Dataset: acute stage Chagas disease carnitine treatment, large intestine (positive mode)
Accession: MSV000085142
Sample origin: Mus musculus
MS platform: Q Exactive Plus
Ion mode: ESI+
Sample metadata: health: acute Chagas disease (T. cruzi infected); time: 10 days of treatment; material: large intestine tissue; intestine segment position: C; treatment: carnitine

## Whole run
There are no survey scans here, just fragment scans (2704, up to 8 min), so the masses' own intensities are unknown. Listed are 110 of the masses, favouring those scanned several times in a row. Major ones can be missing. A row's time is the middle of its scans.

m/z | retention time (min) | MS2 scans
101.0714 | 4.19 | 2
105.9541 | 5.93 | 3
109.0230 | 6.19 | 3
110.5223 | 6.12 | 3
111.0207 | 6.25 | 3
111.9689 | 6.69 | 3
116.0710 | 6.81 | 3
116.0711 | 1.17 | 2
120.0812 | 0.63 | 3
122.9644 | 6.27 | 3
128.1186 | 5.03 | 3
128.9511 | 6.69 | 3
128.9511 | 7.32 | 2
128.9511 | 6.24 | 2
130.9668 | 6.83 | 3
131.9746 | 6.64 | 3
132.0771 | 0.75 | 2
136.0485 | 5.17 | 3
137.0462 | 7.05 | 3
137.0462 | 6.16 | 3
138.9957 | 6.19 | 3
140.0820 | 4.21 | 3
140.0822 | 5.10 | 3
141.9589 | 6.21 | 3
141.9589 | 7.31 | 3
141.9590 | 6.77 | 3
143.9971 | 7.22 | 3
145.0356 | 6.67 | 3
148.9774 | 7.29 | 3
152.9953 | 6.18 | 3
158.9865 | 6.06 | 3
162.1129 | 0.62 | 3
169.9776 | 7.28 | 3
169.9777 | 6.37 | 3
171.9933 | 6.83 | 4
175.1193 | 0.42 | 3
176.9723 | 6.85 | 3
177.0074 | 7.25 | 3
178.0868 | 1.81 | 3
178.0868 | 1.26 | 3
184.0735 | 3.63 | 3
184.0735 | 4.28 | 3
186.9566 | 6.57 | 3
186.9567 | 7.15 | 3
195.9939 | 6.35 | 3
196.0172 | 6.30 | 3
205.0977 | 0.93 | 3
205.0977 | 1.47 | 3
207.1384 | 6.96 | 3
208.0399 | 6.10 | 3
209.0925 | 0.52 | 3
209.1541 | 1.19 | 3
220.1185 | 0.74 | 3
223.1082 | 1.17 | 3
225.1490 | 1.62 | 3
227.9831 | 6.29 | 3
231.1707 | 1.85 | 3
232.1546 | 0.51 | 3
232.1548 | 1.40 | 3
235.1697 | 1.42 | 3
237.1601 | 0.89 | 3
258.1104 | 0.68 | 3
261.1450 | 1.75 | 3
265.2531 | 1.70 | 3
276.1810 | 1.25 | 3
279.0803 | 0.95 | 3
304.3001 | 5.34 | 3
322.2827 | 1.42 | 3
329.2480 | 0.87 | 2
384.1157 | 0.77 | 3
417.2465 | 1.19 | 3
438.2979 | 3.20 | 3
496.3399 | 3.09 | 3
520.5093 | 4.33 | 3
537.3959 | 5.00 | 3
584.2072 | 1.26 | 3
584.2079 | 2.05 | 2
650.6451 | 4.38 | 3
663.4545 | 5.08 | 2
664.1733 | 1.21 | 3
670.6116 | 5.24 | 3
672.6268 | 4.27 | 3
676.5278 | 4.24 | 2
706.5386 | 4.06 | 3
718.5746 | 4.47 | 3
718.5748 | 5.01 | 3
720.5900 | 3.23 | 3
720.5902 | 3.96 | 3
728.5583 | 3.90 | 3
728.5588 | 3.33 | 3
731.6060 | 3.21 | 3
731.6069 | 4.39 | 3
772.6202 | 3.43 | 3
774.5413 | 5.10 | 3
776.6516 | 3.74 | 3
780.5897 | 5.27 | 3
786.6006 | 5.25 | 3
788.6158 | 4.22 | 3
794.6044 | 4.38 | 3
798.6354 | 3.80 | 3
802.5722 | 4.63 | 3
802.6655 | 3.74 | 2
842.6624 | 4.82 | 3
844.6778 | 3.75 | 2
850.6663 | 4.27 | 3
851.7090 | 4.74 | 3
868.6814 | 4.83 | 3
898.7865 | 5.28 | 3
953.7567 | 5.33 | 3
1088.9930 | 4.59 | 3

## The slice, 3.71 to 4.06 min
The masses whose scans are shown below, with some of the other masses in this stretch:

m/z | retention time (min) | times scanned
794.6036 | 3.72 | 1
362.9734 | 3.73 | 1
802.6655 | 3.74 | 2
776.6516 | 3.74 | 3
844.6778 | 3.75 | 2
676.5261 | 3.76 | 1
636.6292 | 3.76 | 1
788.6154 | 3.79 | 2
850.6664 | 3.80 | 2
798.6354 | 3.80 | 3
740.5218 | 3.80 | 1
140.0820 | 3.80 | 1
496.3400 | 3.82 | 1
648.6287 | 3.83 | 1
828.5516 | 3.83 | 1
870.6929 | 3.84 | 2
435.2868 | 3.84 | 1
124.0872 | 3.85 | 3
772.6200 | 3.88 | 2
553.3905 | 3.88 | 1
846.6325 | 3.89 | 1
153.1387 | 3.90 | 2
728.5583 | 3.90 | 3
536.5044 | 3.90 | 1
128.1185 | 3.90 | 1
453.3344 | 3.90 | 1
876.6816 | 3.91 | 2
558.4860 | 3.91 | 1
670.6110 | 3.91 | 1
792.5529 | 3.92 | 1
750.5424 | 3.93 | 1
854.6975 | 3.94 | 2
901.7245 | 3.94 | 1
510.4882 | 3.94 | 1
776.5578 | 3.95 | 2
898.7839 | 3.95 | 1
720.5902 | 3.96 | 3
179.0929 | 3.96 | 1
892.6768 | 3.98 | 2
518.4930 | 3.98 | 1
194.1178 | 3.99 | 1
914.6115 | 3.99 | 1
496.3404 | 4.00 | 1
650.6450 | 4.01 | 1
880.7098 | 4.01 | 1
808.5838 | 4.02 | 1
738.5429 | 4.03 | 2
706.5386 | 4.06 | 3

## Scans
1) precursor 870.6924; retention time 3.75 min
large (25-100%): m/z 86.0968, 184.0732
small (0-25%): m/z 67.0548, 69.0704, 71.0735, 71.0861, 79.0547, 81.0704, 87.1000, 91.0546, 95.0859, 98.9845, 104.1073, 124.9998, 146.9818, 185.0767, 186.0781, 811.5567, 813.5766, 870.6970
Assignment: Likely formula C50H96NO8P ([M+H]+, ion C50H97NO8P+). Confidence 0.98.
Peaks: 870.6970: C50H97NO8P+ (precursor); 184.0732: C5H15NO4P+; 124.9998: C2H6O4P+; 86.0968: C5H12N+

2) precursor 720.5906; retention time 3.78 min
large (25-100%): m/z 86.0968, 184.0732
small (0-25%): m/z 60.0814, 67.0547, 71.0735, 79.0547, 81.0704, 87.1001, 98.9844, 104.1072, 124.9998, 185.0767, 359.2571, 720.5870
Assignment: ether phosphatidylcholine; PC O-32:0; C40H82NO7P; [M+H]+. Only the total of carbons and double bonds is known.
Peaks: 720.5870: C40H83NO7P+ (precursor); 184.0732: C5H15NO4P+; 124.9998: C2H6O4P+; 86.0968: C5H12N+; 60.0814: C3H10N+

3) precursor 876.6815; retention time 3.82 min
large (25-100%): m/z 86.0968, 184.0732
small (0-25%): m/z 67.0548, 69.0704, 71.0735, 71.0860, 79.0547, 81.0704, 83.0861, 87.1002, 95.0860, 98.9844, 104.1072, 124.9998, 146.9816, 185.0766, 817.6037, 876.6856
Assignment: Lipid PC O-44:6 (C52H94NO7P, [M+H]+); chains and positions are not fixed. Confidence 0.98.
Peaks: 876.6856: C52H95NO7P+ (precursor); 184.0732: C5H15NO4P+; 124.9998: C2H6O4P+; 86.0968: C5H12N+

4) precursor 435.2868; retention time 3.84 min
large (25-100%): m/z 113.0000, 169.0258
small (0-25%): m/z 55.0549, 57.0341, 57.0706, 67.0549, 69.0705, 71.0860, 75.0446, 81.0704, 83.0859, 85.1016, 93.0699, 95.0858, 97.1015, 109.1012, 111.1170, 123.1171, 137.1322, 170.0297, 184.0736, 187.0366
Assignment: Likely formula C22H43O6P ([M+H]+, ion C22H44O6P+). Confidence 0.98.
Structure candidates for C22H43O6P [M+H]+, most likely first: CCCCCCCCC=CCCCCCCC=COCC(O)COP(=O)(O)OC (in silico) (0.15); other (0.85)
Peaks: 187.0366: C4H12O6P+; 169.0258: C4H10O5P+; 113.0000: CH6O4P+; 109.1012: C8H13+; 97.1015: C7H13+; 95.0858: C7H11+; 83.0859: C6H11+; 81.0704: C6H9+; 69.0705: C5H9+; 67.0549: C5H7+; 57.0706: C4H9+; 57.0341: C3H5O+; 55.0549: C4H7+

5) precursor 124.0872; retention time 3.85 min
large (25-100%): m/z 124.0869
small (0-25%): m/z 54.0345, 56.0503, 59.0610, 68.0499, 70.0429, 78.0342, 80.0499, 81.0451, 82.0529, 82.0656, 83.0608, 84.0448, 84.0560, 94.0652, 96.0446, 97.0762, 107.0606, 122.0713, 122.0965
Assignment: The ion is C6H10N3+. Confidence 1.00.
Peaks: 124.0869: C6H10N3+ (precursor); 107.0606: C6H7N2+ (NH3 lost); 97.0762: C5H9N2+ (HCN lost); 84.0560: C3H6N3+ (C3H4 lost); 83.0608: C4H7N2+ (C2H3N lost); 82.0656: C5H8N+ (CH2N2 lost); 81.0451: C4H5N2+ (C2H5N lost); 80.0499: C5H6N+ (CH4N2 lost); 78.0342: C5H4N+ (CH6N2 lost); 68.0499: C4H6N+ (C2H4N2 lost); 59.0610: C2H7N2+ (C4H3N lost); 56.0503: C3H6N+ (C3H4N2 lost); 54.0345: C3H4N+ (C3H6N2 lost)

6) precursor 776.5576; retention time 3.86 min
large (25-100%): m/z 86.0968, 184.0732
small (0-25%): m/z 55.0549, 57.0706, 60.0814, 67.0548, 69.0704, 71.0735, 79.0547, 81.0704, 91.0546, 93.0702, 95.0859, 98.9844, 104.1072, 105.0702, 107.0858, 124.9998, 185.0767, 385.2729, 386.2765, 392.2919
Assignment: The ion is C45H79NO7P+. Confidence 0.98.
Peaks: 385.2729: C18H42O6P+; 184.0732: C5H15NO4P+; 124.9998: C2H6O4P+; 91.0546: C7H7+; 86.0968: C5H12N+; 81.0704: C6H9+; 79.0547: C6H7+; 67.0548: C5H7+; 60.0814: C3H10N+

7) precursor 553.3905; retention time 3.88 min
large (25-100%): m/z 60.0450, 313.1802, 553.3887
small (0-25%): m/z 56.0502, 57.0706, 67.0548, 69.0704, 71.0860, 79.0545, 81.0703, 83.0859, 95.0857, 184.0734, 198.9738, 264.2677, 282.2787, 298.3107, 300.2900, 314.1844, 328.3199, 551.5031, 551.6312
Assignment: Ion formula probably C30H58NaO5S+. This scan alone may not settle the call. Confidence 0.69.
Structure candidates for C30H58O5S [M+Na]+, most likely first: Didodecyl 3,3'-sulphinylbispropionate, CCCCCCCCCCCCOC(=O)CC[S+]([O-])CCC(=O)OCCCCCCCCCCCC (0.24); other (0.76)
Peaks: 553.3887: C30H58NaO5S+ (precursor); 313.1802: C15H30NaO3S+; 95.0857: C7H11+; 83.0859: C6H11+; 81.0703: C6H9+; 71.0860: C5H11+; 69.0704: C5H9+; 67.0548: C5H7+; 57.0706: C4H9+

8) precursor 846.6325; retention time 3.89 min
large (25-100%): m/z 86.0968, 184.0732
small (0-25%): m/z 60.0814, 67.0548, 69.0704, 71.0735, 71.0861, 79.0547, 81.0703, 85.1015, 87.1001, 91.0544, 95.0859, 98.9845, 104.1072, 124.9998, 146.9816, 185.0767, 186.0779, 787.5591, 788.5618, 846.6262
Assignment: Ion formula probably C48H90NNaO7P+. Confidence 0.85. Class: Glycerophospholipids. Another ion of the same compound would help confirm this.
Peaks: 146.9816: C2H5NaO4P+; 86.0968: C5H12N+; 60.0814: C3H10N+

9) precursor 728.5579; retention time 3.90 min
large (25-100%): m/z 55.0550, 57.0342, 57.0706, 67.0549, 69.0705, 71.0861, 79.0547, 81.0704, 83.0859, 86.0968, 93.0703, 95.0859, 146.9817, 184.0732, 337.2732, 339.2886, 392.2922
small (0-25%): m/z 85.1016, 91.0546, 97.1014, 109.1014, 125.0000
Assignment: The ion is C41H79NO7P+. Confidence 0.94.
Peaks: 392.2922: C20H43NO4P+; 337.2732: C21H37O3+; 184.0732: C5H15NO4P+; 125.0000: C2H6O4P+; 109.1014: C8H13+; 97.1014: C7H13+; 95.0859: C7H11+; 93.0703: C7H9+; 91.0546: C7H7+; 86.0968: C5H12N+; 85.1016: C6H13+; 83.0859: C6H11+; 81.0704: C6H9+; 79.0547: C6H7+; 71.0861: C5H11+; 69.0705: C5H9+; 67.0549: C5H7+; 57.0706: C4H9+; 57.0342: C3H5O+; 55.0550: C4H7+

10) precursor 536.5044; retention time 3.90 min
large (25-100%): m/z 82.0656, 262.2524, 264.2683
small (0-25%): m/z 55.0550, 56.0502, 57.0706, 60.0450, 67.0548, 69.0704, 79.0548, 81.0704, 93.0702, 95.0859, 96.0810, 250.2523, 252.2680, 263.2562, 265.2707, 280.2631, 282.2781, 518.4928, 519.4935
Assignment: Cer 34:2;O2, C34H65NO3, [M+H]+; ceramide by its class-specific fragments. Only the total of carbons and double bonds is known.
Peaks: 518.4928: C34H64NO2+ (H2O lost); 280.2631: C18H34NO+; 264.2683: C18H34N+; 262.2524: C18H32N+; 96.0810: C6H10N+; 95.0859: C7H11+; 93.0702: C7H9+; 82.0656: C5H8N+; 81.0704: C6H9+; 79.0548: C6H7+; 69.0704: C5H9+; 67.0548: C5H7+; 60.0450: C2H6NO+; 57.0706: C4H9+; 56.0502: C3H6N+; 55.0550: C4H7+

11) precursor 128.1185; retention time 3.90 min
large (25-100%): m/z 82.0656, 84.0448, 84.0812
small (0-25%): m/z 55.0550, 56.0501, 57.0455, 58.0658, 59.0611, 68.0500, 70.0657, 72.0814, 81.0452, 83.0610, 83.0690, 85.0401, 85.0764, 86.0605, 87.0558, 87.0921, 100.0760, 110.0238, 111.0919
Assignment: The ion is C6H14N3+. Confidence 0.99.
Peaks: 111.0919: C6H11N2+ (NH3 lost); 87.0921: C4H11N2+ (C2H3N lost); 85.0764: C4H9N2+ (C2H5N lost); 84.0812: C5H10N+ (CH4N2 lost); 83.0610: C4H7N2+ (C2H7N lost); 82.0656: C5H8N+ (CH6N2 lost); 72.0814: C4H10N+ (C2H4N2 lost); 70.0657: C4H8N+ (C2H6N2 lost); 68.0500: C4H6N+ (C2H8N2 lost); 59.0611: C2H7N2+ (C4H7N lost); 58.0658: C3H8N+ (C3H6N2 lost); 57.0455: C2H5N2+ (C4H9N lost); 56.0501: C3H6N+ (C3H8N2 lost); 55.0550: C4H7+ (C2H7N3 lost)

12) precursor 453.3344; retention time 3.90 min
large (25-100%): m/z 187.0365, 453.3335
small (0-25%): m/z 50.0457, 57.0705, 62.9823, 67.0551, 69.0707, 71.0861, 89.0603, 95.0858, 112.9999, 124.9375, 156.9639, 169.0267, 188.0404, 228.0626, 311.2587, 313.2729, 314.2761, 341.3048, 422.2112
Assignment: Ion formula probably C28H46NaO3+. Another ion of the same compound would help confirm this. Confidence 0.76.
Peaks: 453.3335: C28H46NaO3+ (precursor); 187.0365: C9H8NaO3+; 57.0705: C4H9+

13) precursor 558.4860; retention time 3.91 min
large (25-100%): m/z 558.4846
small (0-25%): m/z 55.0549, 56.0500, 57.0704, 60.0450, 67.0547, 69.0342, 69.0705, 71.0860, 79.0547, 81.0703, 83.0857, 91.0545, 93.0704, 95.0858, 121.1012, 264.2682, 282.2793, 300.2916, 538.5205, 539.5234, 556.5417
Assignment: Elutes with scan 10, and the two masses fit one molecule, C34H65NO3, as [M+H]+ there and [M+Na]+ here. Lipid Cer 34:2;O2 (C34H65NO3, [M+Na]+); chains and positions are not fixed. Another ion of the same compound would help confirm this. Confidence 0.93.
Peaks: 558.4846: C34H65NNaO3+ (precursor); 300.2916: C18H38NO2+; 282.2793: C18H36NO+; 264.2682: C18H34N+; 121.1012: C9H13+; 95.0858: C7H11+; 93.0704: C7H9+; 91.0545: C7H7+; 83.0857: C6H11+; 81.0703: C6H9+; 79.0547: C6H7+; 71.0860: C5H11+; 69.0705: C5H9+; 69.0342: C4H5O+; 67.0547: C5H7+; 60.0450: C2H6NO+; 57.0704: C4H9+; 56.0500: C3H6N+; 55.0549: C4H7+

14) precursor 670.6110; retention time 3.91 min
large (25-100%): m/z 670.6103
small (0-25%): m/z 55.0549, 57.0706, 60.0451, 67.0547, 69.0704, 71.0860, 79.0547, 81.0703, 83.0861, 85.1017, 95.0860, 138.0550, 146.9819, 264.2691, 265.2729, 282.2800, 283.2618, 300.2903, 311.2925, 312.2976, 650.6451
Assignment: Likely the lipid Cer 42:2;O2 (C42H81NO3, [M+Na]+). Another ion of the same compound would help confirm this. Confidence 0.90.
Peaks: 670.6103: C42H81NNaO3+ (precursor); 300.2903: C18H38NO2+; 282.2800: C18H36NO+; 264.2691: C18H34N+; 138.0550: C7H8NO2+; 95.0860: C7H11+; 85.1017: C6H13+; 83.0861: C6H11+; 81.0703: C6H9+; 79.0547: C6H7+; 71.0860: C5H11+; 69.0704: C5H9+; 67.0547: C5H7+; 60.0451: C2H6NO+; 57.0706: C4H9+; 55.0549: C4H7+

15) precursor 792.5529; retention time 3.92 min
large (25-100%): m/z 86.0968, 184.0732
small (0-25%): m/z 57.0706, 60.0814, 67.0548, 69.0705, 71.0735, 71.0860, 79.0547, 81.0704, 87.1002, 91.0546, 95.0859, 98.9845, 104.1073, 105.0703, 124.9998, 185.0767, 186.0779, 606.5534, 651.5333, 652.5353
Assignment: The ion is C45H79NO8P+. Confidence 0.99.
Peaks: 184.0732: C5H15NO4P+; 124.9998: C2H6O4P+; 98.9845: H4O4P+; 95.0859: C7H11+; 86.0968: C5H12N+; 81.0704: C6H9+; 67.0548: C5H7+; 60.0814: C3H10N+; 57.0706: C4H9+

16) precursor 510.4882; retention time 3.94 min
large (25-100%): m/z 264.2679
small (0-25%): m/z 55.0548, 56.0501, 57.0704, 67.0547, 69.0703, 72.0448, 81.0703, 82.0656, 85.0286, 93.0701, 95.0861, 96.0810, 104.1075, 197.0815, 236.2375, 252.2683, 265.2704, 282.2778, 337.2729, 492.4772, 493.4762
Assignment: ceramide; Cer 18:1;O2/14:0; C32H63NO3; [M+H]+.
Peaks: 492.4772: C32H62NO2+ (H2O lost); 252.2683: C17H34N+; 236.2375: C16H30N+; 96.0810: C6H10N+; 95.0861: C7H11+; 93.0701: C7H9+; 85.0286: C4H5O2+; 82.0656: C5H8N+; 81.0703: C6H9+; 72.0448: C3H6NO+; 67.0547: C5H7+; 57.0704: C4H9+; 55.0548: C4H7+

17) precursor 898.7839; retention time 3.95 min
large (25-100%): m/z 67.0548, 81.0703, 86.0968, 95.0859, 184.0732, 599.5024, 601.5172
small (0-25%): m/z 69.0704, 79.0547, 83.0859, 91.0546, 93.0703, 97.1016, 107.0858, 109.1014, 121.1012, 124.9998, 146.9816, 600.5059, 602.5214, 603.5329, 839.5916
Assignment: Formula only (level 4): ion C57H104NO6+; adduct uncertain.
Peaks: 599.5024: C39H67O4+; 121.1012: C9H13+; 109.1014: C8H13+; 107.0858: C8H11+; 97.1016: C7H13+; 95.0859: C7H11+; 93.0703: C7H9+; 91.0546: C7H7+; 86.0968: C5H12N+; 83.0859: C6H11+; 81.0703: C6H9+; 79.0547: C6H7+; 69.0704: C5H9+; 67.0548: C5H7+

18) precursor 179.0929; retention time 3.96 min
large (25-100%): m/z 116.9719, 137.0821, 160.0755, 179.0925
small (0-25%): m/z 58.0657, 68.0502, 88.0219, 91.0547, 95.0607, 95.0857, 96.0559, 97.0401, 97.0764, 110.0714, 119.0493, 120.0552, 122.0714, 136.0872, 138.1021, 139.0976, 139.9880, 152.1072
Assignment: The ion is C8H11N4O+. Confidence 0.91.
Structure candidates for C8H10N4O [M+H]+, most likely first: 5-methyl-3-[(4-methylpyrazol-1-yl)methyl]-1,2,4-oxadiazole, Cc1cnn(Cc2noc(C)n2)c1 (0.07); 5-methyl-3-[(5-methylpyrazol-1-yl)methyl]-1,2,4-oxadiazole, Cc1nc(Cn2nccc2C)no1 (0.05); other (0.88)
Peaks: 179.0925: C8H11N4O+ (precursor); 160.0755: C8H8N4+•; 137.0821: C6H9N4+ (C2H2O lost); 136.0872: C7H10N3+ (HNCO lost); 122.0714: C6H8N3+ (C2H3NO lost); 110.0714: C5H8N3+ (C3H3NO lost); 97.0764: C5H9N2+ (C3H2N2O lost); 97.0401: C4H5N2O+ (C4H6N2 lost); 96.0559: C4H6N3+ (C4H5NO lost); 95.0607: C5H7N2+ (C3H4N2O lost); 68.0502: C4H6N+; 58.0657: C3H8N+

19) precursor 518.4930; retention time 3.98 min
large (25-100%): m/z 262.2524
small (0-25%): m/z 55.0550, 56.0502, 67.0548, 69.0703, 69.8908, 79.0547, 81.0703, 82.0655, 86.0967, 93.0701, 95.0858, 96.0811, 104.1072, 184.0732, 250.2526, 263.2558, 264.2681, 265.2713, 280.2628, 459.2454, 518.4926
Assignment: Appears at about the same time as scan 10, and the two masses fit one molecule, C34H65NO3, as [M+H]+ there and [M+H-H2O]+ here. A weak lead: Cer 34:2;O2, C34H65NO3, [M+H-H2O]+. Confidence 0.59.
Peaks: 518.4926: C34H64NO2+ (precursor); 264.2681: C18H34N+; 262.2524: C18H32N+; 250.2526: C17H32N+; 104.1072: C5H14NO+; 96.0811: C6H10N+; 95.0858: C7H11+; 86.0967: C5H12N+; 82.0655: C5H8N+; 81.0703: C6H9+; 79.0547: C6H7+; 69.0703: C5H9+; 67.0548: C5H7+; 56.0502: C3H6N+; 55.0550: C4H7+

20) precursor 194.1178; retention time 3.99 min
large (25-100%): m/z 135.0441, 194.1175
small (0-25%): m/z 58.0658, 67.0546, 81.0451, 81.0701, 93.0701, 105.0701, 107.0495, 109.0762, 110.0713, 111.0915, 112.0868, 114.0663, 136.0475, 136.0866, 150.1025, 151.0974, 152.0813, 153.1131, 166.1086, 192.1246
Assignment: Likely formula C11H15NO2 ([M+H]+, ion C11H16NO2+). Confidence 0.79.
Peaks: 194.1175: C11H16NO2+ (precursor); 135.0441: C8H7O2+ (C3H9N lost); 107.0495: C7H7O+ (C4H9NO lost); 93.0701: C7H9+; 81.0701: C6H9+; 67.0546: C5H7+; 58.0658: C3H8N+

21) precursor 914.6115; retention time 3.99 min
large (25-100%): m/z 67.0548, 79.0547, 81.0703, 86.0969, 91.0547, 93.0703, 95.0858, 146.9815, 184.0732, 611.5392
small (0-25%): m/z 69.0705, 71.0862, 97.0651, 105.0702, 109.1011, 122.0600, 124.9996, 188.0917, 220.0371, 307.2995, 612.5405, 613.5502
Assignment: Small ions: 109.1011 C8H13+, 105.0702 C8H9+, 97.0651 C6H9O+, 95.0858 C7H11+, 93.0703 C7H9+, 91.0547 C7H7+, 86.0969 C5H12N+, 81.0703 C6H9+, 79.0547 C6H7+, 71.0862 C5H11+, 69.0705 C5H9+, 67.0548 C5H7+.

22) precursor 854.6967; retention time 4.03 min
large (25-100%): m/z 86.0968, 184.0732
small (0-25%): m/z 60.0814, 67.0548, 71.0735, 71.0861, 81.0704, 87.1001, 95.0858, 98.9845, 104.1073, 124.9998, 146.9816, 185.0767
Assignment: Likely formula C50H96NO7P ([M+H]+, ion C50H97NO7P+). Confidence 0.86.
Peaks: 184.0732: C5H15NO4P+; 124.9998: C2H6O4P+; 86.0968: C5H12N+; 60.0814: C3H10N+

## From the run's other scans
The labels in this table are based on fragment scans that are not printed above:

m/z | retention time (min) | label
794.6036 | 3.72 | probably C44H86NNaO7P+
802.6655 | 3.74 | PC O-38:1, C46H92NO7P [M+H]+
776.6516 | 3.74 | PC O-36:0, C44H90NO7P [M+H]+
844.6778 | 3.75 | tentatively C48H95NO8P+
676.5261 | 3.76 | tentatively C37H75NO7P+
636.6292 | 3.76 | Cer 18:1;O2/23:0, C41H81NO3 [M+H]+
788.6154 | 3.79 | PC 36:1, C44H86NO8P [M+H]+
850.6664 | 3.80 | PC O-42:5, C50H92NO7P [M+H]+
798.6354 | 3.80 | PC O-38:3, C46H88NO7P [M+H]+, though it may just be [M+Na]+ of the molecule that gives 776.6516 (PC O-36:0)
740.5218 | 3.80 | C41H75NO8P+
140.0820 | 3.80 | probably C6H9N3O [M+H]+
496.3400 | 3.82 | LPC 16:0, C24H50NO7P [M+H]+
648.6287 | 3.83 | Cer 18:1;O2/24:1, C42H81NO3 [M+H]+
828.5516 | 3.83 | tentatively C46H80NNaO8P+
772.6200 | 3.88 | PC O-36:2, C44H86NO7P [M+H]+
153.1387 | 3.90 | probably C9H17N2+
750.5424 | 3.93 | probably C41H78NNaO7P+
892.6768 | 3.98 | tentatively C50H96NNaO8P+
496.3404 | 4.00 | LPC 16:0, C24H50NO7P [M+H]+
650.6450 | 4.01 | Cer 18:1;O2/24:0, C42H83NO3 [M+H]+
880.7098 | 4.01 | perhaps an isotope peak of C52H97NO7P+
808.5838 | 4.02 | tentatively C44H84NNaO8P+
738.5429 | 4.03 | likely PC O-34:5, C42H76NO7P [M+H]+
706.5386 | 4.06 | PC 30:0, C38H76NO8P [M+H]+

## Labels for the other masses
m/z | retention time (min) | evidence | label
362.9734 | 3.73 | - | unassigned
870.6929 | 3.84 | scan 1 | probably C50H96NO8P [M+H]+
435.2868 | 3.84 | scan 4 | probably C22H43O6P [M+H]+
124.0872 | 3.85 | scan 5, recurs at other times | C6H10N3+ (perhaps background, or a peak's tail)
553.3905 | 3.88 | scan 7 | tentatively C30H58NaO5S+
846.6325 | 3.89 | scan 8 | tentatively C48H90NNaO7P+
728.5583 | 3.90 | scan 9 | C41H79NO7P+
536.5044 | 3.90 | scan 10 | Cer 34:2;O2, C34H65NO3 [M+H]+
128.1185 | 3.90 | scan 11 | C6H14N3+
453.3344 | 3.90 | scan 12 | tentatively C28H46NaO3+
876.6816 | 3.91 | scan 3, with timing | PC O-44:6, C52H94NO7P [M+H]+, though it may just be [M+Na]+ of the molecule that gives 854.6975 (C50H96NO7P)
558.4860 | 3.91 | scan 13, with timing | probably [M+Na]+ of the molecule that gives 536.5044 (Cer 34:2;O2)
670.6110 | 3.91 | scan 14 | likely Cer 42:2;O2, C42H81NO3 [M+Na]+
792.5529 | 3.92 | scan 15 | C45H79NO8P+
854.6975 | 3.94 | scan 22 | probably C50H96NO7P [M+H]+
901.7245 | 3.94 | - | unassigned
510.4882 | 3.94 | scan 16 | Cer 18:1;O2/14:0, C32H63NO3 [M+H]+
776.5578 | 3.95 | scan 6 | C45H79NO7P+
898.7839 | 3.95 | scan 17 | C57H104NO6+
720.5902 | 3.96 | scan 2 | PC O-32:0, C40H82NO7P [M+H]+
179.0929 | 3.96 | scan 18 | C8H11N4O+
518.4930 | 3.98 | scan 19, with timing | probably [M+H-H2O]+ of the molecule that gives 536.5044 (Cer 34:2;O2)
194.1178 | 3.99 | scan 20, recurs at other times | probably C11H15NO2 [M+H]+ (perhaps background, or a peak's tail)
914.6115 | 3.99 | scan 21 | unassigned

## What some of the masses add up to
- At 3.90 min, 3 masses probably come from one molecule, Cer 34:2;O2 (C34H65NO3): 536.5044 [M+H]+, 558.4860 [M+Na]+ and 518.4930 [M+H-H2O]+.